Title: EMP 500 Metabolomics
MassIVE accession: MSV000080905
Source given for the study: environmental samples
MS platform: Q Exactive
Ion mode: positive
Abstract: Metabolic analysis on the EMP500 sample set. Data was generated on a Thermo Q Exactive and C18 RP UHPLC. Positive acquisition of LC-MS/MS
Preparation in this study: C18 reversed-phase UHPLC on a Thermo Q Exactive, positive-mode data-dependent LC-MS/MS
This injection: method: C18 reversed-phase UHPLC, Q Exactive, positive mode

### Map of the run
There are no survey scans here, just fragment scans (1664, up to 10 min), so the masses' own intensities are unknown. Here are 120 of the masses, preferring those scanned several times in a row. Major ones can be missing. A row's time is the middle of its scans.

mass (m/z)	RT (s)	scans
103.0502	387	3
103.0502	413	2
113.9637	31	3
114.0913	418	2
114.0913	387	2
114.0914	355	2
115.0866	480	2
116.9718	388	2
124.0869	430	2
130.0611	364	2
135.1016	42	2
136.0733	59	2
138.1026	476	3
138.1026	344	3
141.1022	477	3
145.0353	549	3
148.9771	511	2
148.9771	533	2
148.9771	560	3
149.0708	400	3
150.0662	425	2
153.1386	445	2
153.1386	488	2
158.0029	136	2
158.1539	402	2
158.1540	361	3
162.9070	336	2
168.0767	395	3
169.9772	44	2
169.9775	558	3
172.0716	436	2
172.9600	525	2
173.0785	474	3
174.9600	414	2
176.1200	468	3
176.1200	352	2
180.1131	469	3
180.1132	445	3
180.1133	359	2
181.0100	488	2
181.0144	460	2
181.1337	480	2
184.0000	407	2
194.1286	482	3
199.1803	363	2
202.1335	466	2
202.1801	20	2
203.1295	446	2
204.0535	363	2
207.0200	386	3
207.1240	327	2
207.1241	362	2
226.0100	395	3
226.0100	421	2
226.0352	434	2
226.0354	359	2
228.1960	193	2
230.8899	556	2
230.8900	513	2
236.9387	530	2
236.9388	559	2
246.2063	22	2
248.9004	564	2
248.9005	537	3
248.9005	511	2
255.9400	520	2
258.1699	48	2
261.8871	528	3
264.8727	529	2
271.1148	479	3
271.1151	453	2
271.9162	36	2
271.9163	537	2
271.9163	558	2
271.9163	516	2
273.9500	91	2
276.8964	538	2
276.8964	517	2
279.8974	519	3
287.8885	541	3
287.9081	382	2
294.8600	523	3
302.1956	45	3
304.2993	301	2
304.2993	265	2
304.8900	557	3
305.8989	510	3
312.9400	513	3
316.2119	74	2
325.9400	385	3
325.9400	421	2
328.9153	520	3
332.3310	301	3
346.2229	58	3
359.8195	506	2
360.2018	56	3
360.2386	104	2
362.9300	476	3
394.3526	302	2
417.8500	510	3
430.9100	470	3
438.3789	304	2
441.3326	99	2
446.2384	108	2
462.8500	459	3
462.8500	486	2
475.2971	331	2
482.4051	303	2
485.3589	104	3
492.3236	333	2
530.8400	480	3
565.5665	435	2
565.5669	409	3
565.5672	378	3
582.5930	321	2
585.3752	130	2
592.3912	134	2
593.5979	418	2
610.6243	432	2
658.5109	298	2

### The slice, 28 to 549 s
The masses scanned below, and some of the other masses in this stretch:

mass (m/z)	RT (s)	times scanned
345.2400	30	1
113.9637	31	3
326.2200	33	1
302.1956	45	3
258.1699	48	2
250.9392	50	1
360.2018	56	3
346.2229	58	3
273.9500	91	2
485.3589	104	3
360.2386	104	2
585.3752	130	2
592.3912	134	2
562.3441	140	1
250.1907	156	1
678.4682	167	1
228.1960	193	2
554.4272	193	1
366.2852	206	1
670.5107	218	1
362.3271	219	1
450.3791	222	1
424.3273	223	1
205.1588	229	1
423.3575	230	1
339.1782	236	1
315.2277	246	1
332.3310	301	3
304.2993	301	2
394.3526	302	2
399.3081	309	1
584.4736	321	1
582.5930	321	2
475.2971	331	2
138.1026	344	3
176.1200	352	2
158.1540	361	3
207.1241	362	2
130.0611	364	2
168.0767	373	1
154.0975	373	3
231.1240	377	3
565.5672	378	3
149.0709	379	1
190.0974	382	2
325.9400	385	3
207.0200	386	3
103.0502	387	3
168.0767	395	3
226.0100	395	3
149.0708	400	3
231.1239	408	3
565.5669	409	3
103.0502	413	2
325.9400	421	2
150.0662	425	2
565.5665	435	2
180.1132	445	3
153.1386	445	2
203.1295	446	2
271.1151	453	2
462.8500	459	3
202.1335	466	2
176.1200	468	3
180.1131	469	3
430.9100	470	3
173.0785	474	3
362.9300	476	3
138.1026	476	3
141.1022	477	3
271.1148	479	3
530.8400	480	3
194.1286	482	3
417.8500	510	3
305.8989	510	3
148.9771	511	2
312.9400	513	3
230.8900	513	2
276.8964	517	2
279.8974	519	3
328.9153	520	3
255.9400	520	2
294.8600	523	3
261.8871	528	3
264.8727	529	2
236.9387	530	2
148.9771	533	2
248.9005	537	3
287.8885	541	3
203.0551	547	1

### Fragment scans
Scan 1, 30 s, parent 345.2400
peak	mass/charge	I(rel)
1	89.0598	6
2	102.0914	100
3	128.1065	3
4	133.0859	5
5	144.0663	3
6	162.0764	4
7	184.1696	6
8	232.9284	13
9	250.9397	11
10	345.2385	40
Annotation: Ion C17H33N2O5+, likely [M+H]+ of C17H32N2O5; structure open. Confidence 0.74.
Chance of each structure for C17H32N2O5 [M+H]+: CC1(C)CC(OC(=O)CCC(=O)OCCN)CC(C)(C)N1CCO (in silico) 15% | other 85%
Peak assignments: m/z 345.2385 C17H33N2O5+ (precursor) | m/z 184.1696 C11H22NO+ | m/z 102.0914 C5H12NO+

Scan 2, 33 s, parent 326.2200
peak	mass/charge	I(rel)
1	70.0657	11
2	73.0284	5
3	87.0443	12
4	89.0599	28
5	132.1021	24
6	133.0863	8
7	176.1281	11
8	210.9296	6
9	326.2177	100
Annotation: Low-mass fragments fit 133.0863 C6H13O3+, 132.1021 C6H14NO2+, 89.0599 C4H9O2+, 87.0443 C4H7O2+, 73.0284 C3H5O2+, 70.0657 C4H8N+. Commonly read as 133.0863 (polyethylene glycol unit), 89.0599 (polyethylene glycol unit), 70.0657 (proline immonium), though other structures fit. No confident formula. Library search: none.

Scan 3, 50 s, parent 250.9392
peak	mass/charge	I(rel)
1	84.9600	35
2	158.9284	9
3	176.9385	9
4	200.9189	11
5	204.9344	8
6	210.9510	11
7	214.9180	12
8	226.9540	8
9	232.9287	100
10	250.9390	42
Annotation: Likely inorganic or metal-containing ion. Confidence 0.80.

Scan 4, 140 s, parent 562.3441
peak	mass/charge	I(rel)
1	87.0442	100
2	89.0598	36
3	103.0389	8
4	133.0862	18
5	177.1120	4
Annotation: Ion C24H52NO13+, likely [M+NH4]+ of C24H48O13; structure open. Confidence 0.99. Likely class: Organooxygen compounds.
Chance of each structure for C24H48O13 [M+NH4]+: CC(=O)OCCOCCOCCOCCOCCOCCOCCOCCOCCOCCOCCO (in silico) 22% | other 78%
Peak assignments: m/z 177.1120 C8H17O4+ | m/z 133.0862 C6H13O3+ | m/z 103.0389 C4H7O3+ | m/z 89.0598 C4H9O2+ | m/z 87.0442 C4H7O2+

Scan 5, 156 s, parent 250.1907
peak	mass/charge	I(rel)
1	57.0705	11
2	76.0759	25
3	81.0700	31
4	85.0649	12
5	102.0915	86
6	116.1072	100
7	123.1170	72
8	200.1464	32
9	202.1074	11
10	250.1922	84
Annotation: Low-mass fragments fit 123.1170 C9H15+, 116.1072 C6H14NO+, 102.0915 C5H12NO+, 85.0649 C5H9O+, 81.0700 C6H9+, 76.0759 C3H10NO+, 57.0705 C4H9+. Candidate ion formulas, none certain: C14H24N3O+, score 0.30. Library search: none.

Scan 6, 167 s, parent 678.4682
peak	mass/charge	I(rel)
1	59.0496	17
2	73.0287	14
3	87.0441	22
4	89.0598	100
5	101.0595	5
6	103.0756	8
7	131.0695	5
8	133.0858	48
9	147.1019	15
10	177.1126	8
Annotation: Ion C31H68NO14+, likely [M+NH4]+ of C31H64O14; structure open. Confidence 0.94. Likely class: Organooxygen compounds.
Peak assignments: m/z 177.1126 C8H17O4+ | m/z 147.1019 C7H15O3+ | m/z 133.0858 C6H13O3+ | m/z 131.0695 C6H11O3+ | m/z 103.0756 C5H11O2+ | m/z 101.0595 C5H9O2+ | m/z 89.0598 C4H9O2+ | m/z 87.0441 C4H7O2+ | m/z 73.0287 C3H5O2+ | m/z 59.0496 C3H7O+

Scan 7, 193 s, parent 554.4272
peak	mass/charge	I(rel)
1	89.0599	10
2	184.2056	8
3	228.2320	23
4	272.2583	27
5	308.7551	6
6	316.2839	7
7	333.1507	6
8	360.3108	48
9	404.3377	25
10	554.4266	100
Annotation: Ion C28H60NO9+, likely [M+H]+ of C28H59NO9; structure open. Confidence 0.73.
Chance of each structure for C28H59NO9 [M+H]+: CCCCCCCCCCN(CCOCCOCCOCCO)CCOCCOCCOCCOCCO (in silico) 21% | other 79%
Peak assignments: m/z 554.4266 C28H60NO9+ (precursor) | m/z 404.3377 C22H46NO5+ | m/z 360.3108 C20H42NO4+ | m/z 316.2839 C18H38NO3+ | m/z 272.2583 C16H34NO2+ | m/z 228.2320 C14H30NO+ | m/z 184.2056 C12H26N+ | m/z 89.0599 C4H9O2+

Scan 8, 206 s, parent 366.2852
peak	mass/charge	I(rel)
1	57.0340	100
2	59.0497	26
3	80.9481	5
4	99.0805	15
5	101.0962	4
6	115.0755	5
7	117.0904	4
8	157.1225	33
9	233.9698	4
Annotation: Ion C18H40NO6+, likely [M+NH4]+ of C18H36O6; structure open. Confidence 0.98.
Chance of each structure for C18H36O6 [M+NH4]+: C=CCOCC(C)OCC(C)OCC(C)OCC(C)OCC(C)O 38% | C=CCOC(C)COC(C)COC(C)COC(C)COC(C)CO 17% | CC1COC(C)COC(C)COC(C)COC(C)COC(C)CO1 16% | other 29%
Peak assignments: m/z 157.1225 C9H17O2+ | m/z 117.0904 C6H13O2+ | m/z 115.0755 C6H11O2+ | m/z 99.0805 C6H11O+ | m/z 59.0497 C3H7O+ | m/z 57.0340 C3H5O+

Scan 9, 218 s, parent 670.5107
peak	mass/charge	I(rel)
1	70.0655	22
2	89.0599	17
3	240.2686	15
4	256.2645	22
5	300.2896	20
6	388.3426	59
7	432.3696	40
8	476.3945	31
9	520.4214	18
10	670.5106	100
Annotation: Low-mass fragments fit 89.0599 C4H9O2+, 70.0655 C4H8N+. Commonly read as 89.0599 (polyethylene glycol unit), 70.0655 (proline immonium), though other structures fit. Candidate ion formulas, none certain: C38H72NO6S+, score 0.12. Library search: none.

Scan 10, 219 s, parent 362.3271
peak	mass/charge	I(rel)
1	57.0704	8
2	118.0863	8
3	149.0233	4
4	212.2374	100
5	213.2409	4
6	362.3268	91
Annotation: The ion is C20H44NO4+. Confidence 0.99. Likely class: Organonitrogen compounds. Possibly formed in the source.
Peak assignments: m/z 362.3268 C20H44NO4+ (precursor) | m/z 212.2374 C14H30N+ | m/z 118.0863 C5H12NO2+ | m/z 57.0704 C4H9+

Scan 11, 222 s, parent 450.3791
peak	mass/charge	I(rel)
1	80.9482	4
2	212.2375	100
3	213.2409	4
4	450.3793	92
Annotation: Tentative composition C24H52NO6+. This ion alone may not settle the call. Confidence 0.60.
Peak assignments: m/z 450.3793 C24H52NO6+ (precursor) | m/z 212.2375 C14H30N+

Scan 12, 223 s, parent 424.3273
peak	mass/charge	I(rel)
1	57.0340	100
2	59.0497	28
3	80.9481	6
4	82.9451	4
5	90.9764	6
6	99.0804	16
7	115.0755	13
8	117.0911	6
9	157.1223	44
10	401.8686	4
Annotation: Ion C21H46NO7+, likely [M+NH4]+ of C21H42O7; structure open. Confidence 0.95. Likely class: Organooxygen compounds.
Chance of each structure for C21H42O7 [M+NH4]+: C=CCOCC(C)OCC(C)OCC(C)OCC(C)OCC(C)OCC(C)O 48% | C=CCOC(C)COC(C)COC(C)COC(C)COC(C)COC(C)CO (in silico) 4% | other 48%
Peak assignments: m/z 157.1223 C9H17O2+ | m/z 117.0911 C6H13O2+ | m/z 115.0755 C6H11O2+ | m/z 99.0804 C6H11O+ | m/z 59.0497 C3H7O+ | m/z 57.0340 C3H5O+

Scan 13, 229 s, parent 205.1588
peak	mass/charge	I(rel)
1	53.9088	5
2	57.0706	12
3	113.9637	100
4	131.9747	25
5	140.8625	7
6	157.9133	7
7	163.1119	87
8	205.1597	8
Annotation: The ion is C14H21O+. Much of the strong signal is not assigned to this ion.

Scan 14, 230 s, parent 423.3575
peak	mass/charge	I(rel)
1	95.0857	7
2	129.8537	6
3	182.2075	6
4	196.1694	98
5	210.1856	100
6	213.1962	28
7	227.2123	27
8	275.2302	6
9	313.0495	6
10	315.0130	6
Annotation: The ion is C25H47N2O3+. Confidence 0.95.
Peak assignments: m/z 227.2123 C13H27N2O+ | m/z 213.1962 C12H25N2O+ | m/z 210.1856 C13H24NO+ | m/z 196.1694 C12H22NO+ | m/z 95.0857 C7H11+

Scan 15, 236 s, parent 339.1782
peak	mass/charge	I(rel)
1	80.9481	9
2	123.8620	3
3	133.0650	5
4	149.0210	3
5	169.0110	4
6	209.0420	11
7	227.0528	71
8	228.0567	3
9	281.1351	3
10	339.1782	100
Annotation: Ion C16H28NaO6+, likely [M+Na]+ of C16H28O6; structure open. Confidence 0.91.
Peak assignments: m/z 339.1782 C16H28NaO6+ (precursor) | m/z 281.1351 C13H22NaO5+ (loss of C3H6O) | m/z 227.0528 C8H12NaO6+ | m/z 209.0420 C8H10NaO5+ | m/z 169.0110 C5H6NaO5+ | m/z 149.0210 C6H6NaO3+ | m/z 133.0650 C9H9O+

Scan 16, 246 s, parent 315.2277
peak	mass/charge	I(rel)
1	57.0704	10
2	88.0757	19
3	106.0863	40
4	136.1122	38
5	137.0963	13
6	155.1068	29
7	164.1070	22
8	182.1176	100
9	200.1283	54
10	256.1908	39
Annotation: The ion is C16H31N2O4+. Confidence 1.00.
Peak assignments: m/z 256.1908 C14H26NO3+ (loss of C2H5NO) | m/z 200.1283 C10H18NO3+ | m/z 182.1176 C10H16NO2+ | m/z 164.1070 C10H14NO+ | m/z 155.1068 C9H15O2+ | m/z 137.0963 C9H13O+ | m/z 136.1122 C9H14N+ | m/z 106.0863 C4H12NO2+ | m/z 88.0757 C4H10NO+ | m/z 57.0704 C4H9+

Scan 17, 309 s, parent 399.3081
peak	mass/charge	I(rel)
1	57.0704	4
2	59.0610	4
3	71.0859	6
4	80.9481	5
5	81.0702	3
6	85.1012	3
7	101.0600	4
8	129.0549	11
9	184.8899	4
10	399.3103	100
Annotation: Ion C21H44NaO5+, likely [M+Na]+ of C21H44O5; structure open. Confidence 0.92. Likely class: Organooxygen compounds. This ion alone may not settle the call.
Peak assignments: m/z 399.3103 C21H44NaO5+ (precursor) | m/z 129.0549 C6H9O3+ | m/z 101.0600 C5H9O2+ | m/z 85.1012 C6H13+ | m/z 81.0702 C6H9+ | m/z 71.0859 C5H11+ | m/z 57.0704 C4H9+

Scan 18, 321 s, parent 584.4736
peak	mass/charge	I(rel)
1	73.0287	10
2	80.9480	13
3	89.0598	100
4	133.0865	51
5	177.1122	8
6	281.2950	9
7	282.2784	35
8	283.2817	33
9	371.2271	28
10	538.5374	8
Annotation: The ion is C30H66NO9+. Confidence 0.94. Likely class: Organooxygen compounds.
Peak assignments: m/z 371.2271 C16H35O9+ | m/z 282.2784 C18H36NO+ | m/z 177.1122 C8H17O4+ | m/z 133.0865 C6H13O3+ | m/z 89.0598 C4H9O2+ | m/z 73.0287 C3H5O2+

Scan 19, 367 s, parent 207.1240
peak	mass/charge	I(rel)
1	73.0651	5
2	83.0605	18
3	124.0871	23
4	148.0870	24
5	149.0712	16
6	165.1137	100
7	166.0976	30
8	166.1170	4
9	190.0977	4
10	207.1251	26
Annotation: The ion is C10H15N4O+. Confidence 1.00.
Peak assignments: m/z 207.1251 C10H15N4O+ (precursor) | m/z 166.0976 C8H12N3O+ (loss of C2H3N) | m/z 165.1137 C8H13N4+ (loss of C2H2O) | m/z 149.0712 C8H9N2O+ (loss of C2H6N2) | m/z 148.0870 C8H10N3+ (loss of C2H5NO) | m/z 124.0871 C6H10N3+ (loss of C4H5NO) | m/z 83.0605 C4H7N2+ | m/z 73.0651 C4H9O+

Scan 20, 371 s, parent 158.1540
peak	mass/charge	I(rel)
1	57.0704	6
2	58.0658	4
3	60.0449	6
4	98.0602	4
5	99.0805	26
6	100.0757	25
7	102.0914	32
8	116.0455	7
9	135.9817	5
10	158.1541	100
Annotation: Ion C9H20NO+, likely [M+H]+ of C9H19NO; structure open. Confidence 0.92.
Chance of each structure for C9H19NO [M+H]+: N,N-dibutylformamide, CCCCN(C=O)CCCC 8% | N-heptylacetamide, CCCCCCCNC(C)=O 5% | 3-methyl-N-propylpentanamide, CCCNC(=O)CC(C)CC 5% | other 82%
Peak assignments: m/z 158.1541 C9H20NO+ (precursor) | m/z 102.0914 C5H12NO+ (loss of C4H8) | m/z 100.0757 C5H10NO+ (loss of C4H10) | m/z 99.0805 C6H11O+ (loss of C3H9N) | m/z 60.0449 C2H6NO+ (loss of C7H14) | m/z 58.0658 C3H8N+ | m/z 57.0704 C4H9+

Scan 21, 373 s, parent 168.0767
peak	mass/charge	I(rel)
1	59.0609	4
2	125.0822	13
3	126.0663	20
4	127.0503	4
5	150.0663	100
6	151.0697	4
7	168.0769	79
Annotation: Ion C7H10N3O2+, likely [M+H]+ of C7H9N3O2; structure open. Confidence 0.96.
Chance of each structure for C7H9N3O2 [M+H]+: N-(6-methoxypyrimidin-4-yl)acetamide, COc1cc(NC(C)=O)ncn1 6% | CC(=O)c1c(N)nc(C)[nH]c1=O (in silico) 4% | N-(2-methyl-6-oxo-1H-pyrimidin-4-yl)acetamide, CC(=O)Nc1cc(=O)[nH]c(C)n1 (in silico) 3% | other 87%
Peak assignments: m/z 168.0769 C7H10N3O2+ (precursor) | m/z 150.0663 C7H8N3O+ (loss of H2O) | m/z 127.0503 C5H7N2O2+ (loss of C2H3N) | m/z 126.0663 C5H8N3O+ (loss of C2H2O)

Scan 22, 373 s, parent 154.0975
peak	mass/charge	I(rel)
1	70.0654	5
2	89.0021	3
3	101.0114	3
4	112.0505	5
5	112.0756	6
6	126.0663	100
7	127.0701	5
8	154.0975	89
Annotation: The ion is C7H12N3O+. Confidence 1.00.
Peak assignments: m/z 154.0975 C7H12N3O+ (precursor) | m/z 126.0663 C5H8N3O+ (loss of C2H4) | m/z 112.0756 C6H10NO+ (loss of CH2N2) | m/z 112.0505 C4H6N3O+ (loss of C3H6) | m/z 70.0654 C4H8N+ (loss of C3H4N2O)

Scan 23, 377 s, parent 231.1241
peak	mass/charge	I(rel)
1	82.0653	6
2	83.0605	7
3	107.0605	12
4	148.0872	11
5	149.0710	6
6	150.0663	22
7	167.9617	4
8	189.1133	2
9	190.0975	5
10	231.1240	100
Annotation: Ion C12H15N4O+, likely [M+H]+ of C12H14N4O; structure open. Confidence 0.94.
Chance of each structure for C12H14N4O [M+H]+: Cc1cc(-n2c(C)nc(C)cc2=O)nc(C)n1 (in silico) 6% | Cc1cc(N2N=C(C3CC3)CC2=O)nc(C)n1 4% | other 90%
Peak assignments: m/z 231.1240 C12H15N4O+ (precursor) | m/z 190.0975 C10H12N3O+ (loss of C2H3N) | m/z 189.1133 C10H13N4+ (loss of C2H2O) | m/z 150.0663 C7H8N3O+ (loss of C5H7N) | m/z 149.0710 C8H9N2O+ (loss of C4H6N2) | m/z 148.0872 C8H10N3+ (loss of C4H5NO) | m/z 107.0605 C6H7N2+ | m/z 83.0605 C4H7N2+ | m/z 82.0653 C5H8N+

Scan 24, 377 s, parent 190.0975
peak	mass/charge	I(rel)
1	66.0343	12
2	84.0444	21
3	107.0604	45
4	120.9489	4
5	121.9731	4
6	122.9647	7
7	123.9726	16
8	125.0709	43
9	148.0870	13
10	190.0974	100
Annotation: Ion C10H12N3O+, likely [M+H]+ of C10H11N3O; structure open. Confidence 0.92.
Chance of each structure for C10H11N3O [M+H]+: Cc1cc(C)n2c(=O)cc(C)nc2n1 (in silico) 20% | other 80%
Peak assignments: m/z 190.0974 C10H12N3O+ (precursor) | m/z 148.0870 C8H10N3+ (loss of C2H2O) | m/z 125.0709 C6H9N2O+ (loss of C4H3N) | m/z 107.0604 C6H7N2+ (loss of C4H5NO) | m/z 84.0444 C4H6NO+ | m/z 66.0343 C4H4N+

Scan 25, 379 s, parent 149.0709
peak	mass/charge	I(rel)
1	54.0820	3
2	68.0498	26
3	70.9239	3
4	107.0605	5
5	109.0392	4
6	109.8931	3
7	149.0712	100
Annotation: The ion is C8H9N2O+. Confidence 1.00.
Peak assignments: m/z 149.0712 C8H9N2O+ (precursor) | m/z 109.0392 C5H5N2O+ (loss of C3H4) | m/z 107.0605 C6H7N2+ (loss of C2H2O) | m/z 68.0498 C4H6N+ (loss of C4H3NO)

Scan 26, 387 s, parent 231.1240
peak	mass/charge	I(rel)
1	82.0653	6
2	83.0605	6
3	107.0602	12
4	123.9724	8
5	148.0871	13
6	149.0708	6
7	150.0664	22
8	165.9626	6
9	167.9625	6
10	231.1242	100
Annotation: Ion C12H15N4O+, likely [M+H]+ of C12H14N4O; structure open. Confidence 0.95.
Chance of each structure for C12H14N4O [M+H]+: Cc1cc(-n2c(C)nc(C)cc2=O)nc(C)n1 (in silico) 6% | Cc1cc(N2N=C(C3CC3)CC2=O)nc(C)n1 4% | other 90%
Peak assignments: m/z 231.1242 C12H15N4O+ (precursor) | m/z 150.0664 C7H8N3O+ (loss of C5H7N) | m/z 149.0708 C8H9N2O+ (loss of C4H6N2) | m/z 148.0871 C8H10N3+ (loss of C4H5NO) | m/z 107.0602 C6H7N2+ | m/z 83.0605 C4H7N2+ | m/z 82.0653 C5H8N+

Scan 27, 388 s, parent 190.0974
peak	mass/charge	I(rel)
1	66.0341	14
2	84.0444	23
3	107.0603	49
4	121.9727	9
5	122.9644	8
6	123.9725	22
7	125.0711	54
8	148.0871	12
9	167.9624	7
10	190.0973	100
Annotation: Ion C10H12N3O+, likely [M+H]+ of C10H11N3O; structure open. Confidence 0.92.
Chance of each structure for C10H11N3O [M+H]+: Cc1cc(C)n2c(=O)cc(C)nc2n1 (in silico) 20% | other 80%
Peak assignments: m/z 190.0973 C10H12N3O+ (precursor) | m/z 148.0871 C8H10N3+ (loss of C2H2O) | m/z 125.0711 C6H9N2O+ (loss of C4H3N) | m/z 107.0603 C6H7N2+ (loss of C4H5NO) | m/z 84.0444 C4H6NO+ | m/z 66.0341 C4H4N+

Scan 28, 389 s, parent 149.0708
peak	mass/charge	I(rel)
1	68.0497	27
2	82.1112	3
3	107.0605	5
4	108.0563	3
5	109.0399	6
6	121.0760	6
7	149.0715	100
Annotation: The ion is C8H9N2O+. Confidence 1.00.
Peak assignments: m/z 149.0715 C8H9N2O+ (precursor) | m/z 121.0760 C7H9N2+ (loss of CO) | m/z 109.0399 C5H5N2O+ (loss of C3H4) | m/z 108.0563 C7H8O+• | m/z 107.0605 C6H7N2+ (loss of C2H2O) | m/z 68.0497 C4H6N+ (loss of C4H3NO)

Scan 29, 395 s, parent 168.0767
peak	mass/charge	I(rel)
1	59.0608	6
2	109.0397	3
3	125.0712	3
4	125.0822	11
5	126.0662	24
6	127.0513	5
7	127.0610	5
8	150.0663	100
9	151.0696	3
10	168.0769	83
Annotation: Ion C7H10N3O2+, likely [M+H]+ of C7H9N3O2; structure open. Confidence 0.97.
Chance of each structure for C7H9N3O2 [M+H]+: N-(6-methoxypyrimidin-4-yl)acetamide, COc1cc(NC(C)=O)ncn1 6% | CC(=O)c1c(N)nc(C)[nH]c1=O (in silico) 4% | N-(2-methyl-6-oxo-1H-pyrimidin-4-yl)acetamide, CC(=O)Nc1cc(=O)[nH]c(C)n1 (in silico) 3% | other 87%
Peak assignments: m/z 168.0769 C7H10N3O2+ (precursor) | m/z 150.0663 C7H8N3O+ (loss of H2O) | m/z 127.0513 C5H7N2O2+ (loss of C2H3N) | m/z 126.0662 C5H8N3O+ (loss of C2H2O) | m/z 59.0608 C2H7N2+

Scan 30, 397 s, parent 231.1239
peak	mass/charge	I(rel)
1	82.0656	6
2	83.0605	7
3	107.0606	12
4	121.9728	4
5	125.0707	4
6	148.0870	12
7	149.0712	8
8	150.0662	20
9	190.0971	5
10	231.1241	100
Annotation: Ion C12H15N4O+, likely [M+H]+ of C12H14N4O; structure open. Confidence 0.95.
Chance of each structure for C12H14N4O [M+H]+: Cc1cc(-n2c(C)nc(C)cc2=O)nc(C)n1 (in silico) 6% | Cc1cc(N2N=C(C3CC3)CC2=O)nc(C)n1 4% | other 90%
Peak assignments: m/z 231.1241 C12H15N4O+ (precursor) | m/z 190.0971 C10H12N3O+ (loss of C2H3N) | m/z 150.0662 C7H8N3O+ (loss of C5H7N) | m/z 149.0712 C8H9N2O+ (loss of C4H6N2) | m/z 148.0870 C8H10N3+ (loss of C4H5NO) | m/z 125.0707 C6H9N2O+ | m/z 107.0606 C6H7N2+ | m/z 83.0605 C4H7N2+ | m/z 82.0656 C5H8N+

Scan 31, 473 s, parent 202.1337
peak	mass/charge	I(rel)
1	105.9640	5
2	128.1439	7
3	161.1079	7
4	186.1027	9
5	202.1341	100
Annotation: The ion is C12H16N3+. Confidence 0.96.
Peak assignments: m/z 202.1341 C12H16N3+ (precursor) | m/z 186.1027 C11H12N3+ (loss of CH4) | m/z 161.1079 C10H13N2+ (loss of C2H3N)

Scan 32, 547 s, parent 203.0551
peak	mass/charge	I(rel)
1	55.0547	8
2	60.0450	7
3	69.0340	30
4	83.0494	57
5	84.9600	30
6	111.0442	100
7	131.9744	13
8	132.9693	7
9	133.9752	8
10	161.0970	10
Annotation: The ion is C8H11O6+. Confidence 0.98.
Peak assignments: m/z 111.0442 C6H7O2+ (loss of C2H4O4) | m/z 83.0494 C5H7O+ | m/z 69.0340 C4H5O+ | m/z 55.0547 C4H7+

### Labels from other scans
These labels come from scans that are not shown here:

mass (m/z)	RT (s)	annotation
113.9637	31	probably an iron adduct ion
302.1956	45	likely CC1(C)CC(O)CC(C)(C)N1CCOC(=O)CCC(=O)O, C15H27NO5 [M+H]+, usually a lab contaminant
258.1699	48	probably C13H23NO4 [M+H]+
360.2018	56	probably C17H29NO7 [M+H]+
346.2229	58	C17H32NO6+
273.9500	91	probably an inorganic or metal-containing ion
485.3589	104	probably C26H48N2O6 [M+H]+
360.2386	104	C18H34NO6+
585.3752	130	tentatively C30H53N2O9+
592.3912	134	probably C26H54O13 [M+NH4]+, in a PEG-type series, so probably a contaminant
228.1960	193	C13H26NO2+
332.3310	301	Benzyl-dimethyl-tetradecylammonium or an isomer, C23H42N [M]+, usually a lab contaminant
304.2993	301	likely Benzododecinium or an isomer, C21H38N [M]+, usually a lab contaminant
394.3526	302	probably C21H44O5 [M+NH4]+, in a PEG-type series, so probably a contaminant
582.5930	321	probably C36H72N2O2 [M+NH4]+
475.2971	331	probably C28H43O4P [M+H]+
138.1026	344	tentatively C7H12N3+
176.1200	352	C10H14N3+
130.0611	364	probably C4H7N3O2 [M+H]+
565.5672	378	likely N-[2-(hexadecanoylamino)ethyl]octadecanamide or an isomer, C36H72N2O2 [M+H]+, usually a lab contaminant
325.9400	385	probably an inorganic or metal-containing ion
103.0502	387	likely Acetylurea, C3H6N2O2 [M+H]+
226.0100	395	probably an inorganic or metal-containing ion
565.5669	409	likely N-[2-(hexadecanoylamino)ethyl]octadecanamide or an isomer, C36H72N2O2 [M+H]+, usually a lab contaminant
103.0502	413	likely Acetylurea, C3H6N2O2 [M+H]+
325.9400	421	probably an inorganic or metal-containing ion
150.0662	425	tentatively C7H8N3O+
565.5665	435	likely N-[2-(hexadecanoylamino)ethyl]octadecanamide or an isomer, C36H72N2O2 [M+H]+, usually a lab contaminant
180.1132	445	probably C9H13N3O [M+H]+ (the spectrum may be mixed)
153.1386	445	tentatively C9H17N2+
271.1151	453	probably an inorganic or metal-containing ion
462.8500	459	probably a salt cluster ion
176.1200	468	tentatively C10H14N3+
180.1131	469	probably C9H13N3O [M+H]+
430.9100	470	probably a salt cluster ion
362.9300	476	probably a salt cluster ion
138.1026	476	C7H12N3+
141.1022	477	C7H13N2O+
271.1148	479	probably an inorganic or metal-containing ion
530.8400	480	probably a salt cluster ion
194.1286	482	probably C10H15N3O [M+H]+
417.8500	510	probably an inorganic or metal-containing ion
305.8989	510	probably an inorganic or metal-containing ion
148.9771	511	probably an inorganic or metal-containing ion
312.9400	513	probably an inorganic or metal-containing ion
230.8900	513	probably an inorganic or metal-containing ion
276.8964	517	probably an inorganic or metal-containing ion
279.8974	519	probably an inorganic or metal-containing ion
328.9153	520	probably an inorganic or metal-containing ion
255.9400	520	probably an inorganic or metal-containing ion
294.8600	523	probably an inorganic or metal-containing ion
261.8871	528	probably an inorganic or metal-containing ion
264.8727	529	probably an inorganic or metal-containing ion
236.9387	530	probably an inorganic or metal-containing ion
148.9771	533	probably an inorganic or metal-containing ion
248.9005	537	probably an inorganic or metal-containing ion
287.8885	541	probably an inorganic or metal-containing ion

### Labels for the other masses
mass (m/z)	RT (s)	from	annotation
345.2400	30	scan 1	probably C17H32N2O5 [M+H]+
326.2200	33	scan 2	not assigned
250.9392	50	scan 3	probably an inorganic or metal-containing ion
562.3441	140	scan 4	probably C24H48O13 [M+NH4]+
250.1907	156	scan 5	not assigned
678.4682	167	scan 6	probably C31H64O14 [M+NH4]+
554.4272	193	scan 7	probably C28H59NO9 [M+H]+
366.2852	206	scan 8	probably C18H36O6 [M+NH4]+
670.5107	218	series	probably a PEG-type polymer or detergent, in a series with steps of C2H4O
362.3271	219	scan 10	C20H44NO4+, in a PEG-type series, so probably a contaminant
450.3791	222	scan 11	tentatively C24H52NO6+, in a PEG-type series, so probably a contaminant
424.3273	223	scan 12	probably C21H42O7 [M+NH4]+
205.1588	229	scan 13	probably C14H21O+ (the spectrum may be mixed)
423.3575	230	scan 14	C25H47N2O3+
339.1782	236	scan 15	probably C16H28O6 [M+Na]+
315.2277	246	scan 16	C16H31N2O4+
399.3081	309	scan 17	probably C21H44O5 [M+Na]+
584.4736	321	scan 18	C30H66NO9+, in a PEG-type series, so probably a contaminant
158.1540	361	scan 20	probably C9H19NO [M+H]+
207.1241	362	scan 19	C10H15N4O+
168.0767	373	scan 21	probably C7H9N3O2 [M+H]+
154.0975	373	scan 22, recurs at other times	C7H12N3O+ (perhaps background, or a peak's tail)
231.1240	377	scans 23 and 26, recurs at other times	probably C12H14N4O [M+H]+ (perhaps background, or a peak's tail)
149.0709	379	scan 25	C8H9N2O+
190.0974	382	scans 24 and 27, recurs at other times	probably C10H11N3O [M+H]+ (perhaps background, or a peak's tail)
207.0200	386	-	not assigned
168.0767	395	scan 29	probably C7H9N3O2 [M+H]+
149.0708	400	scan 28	C8H9N2O+
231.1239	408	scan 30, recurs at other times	probably C12H14N4O [M+H]+ (perhaps background, or a peak's tail)
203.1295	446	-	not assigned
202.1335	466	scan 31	C12H16N3+
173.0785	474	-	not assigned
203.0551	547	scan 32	C8H11O6+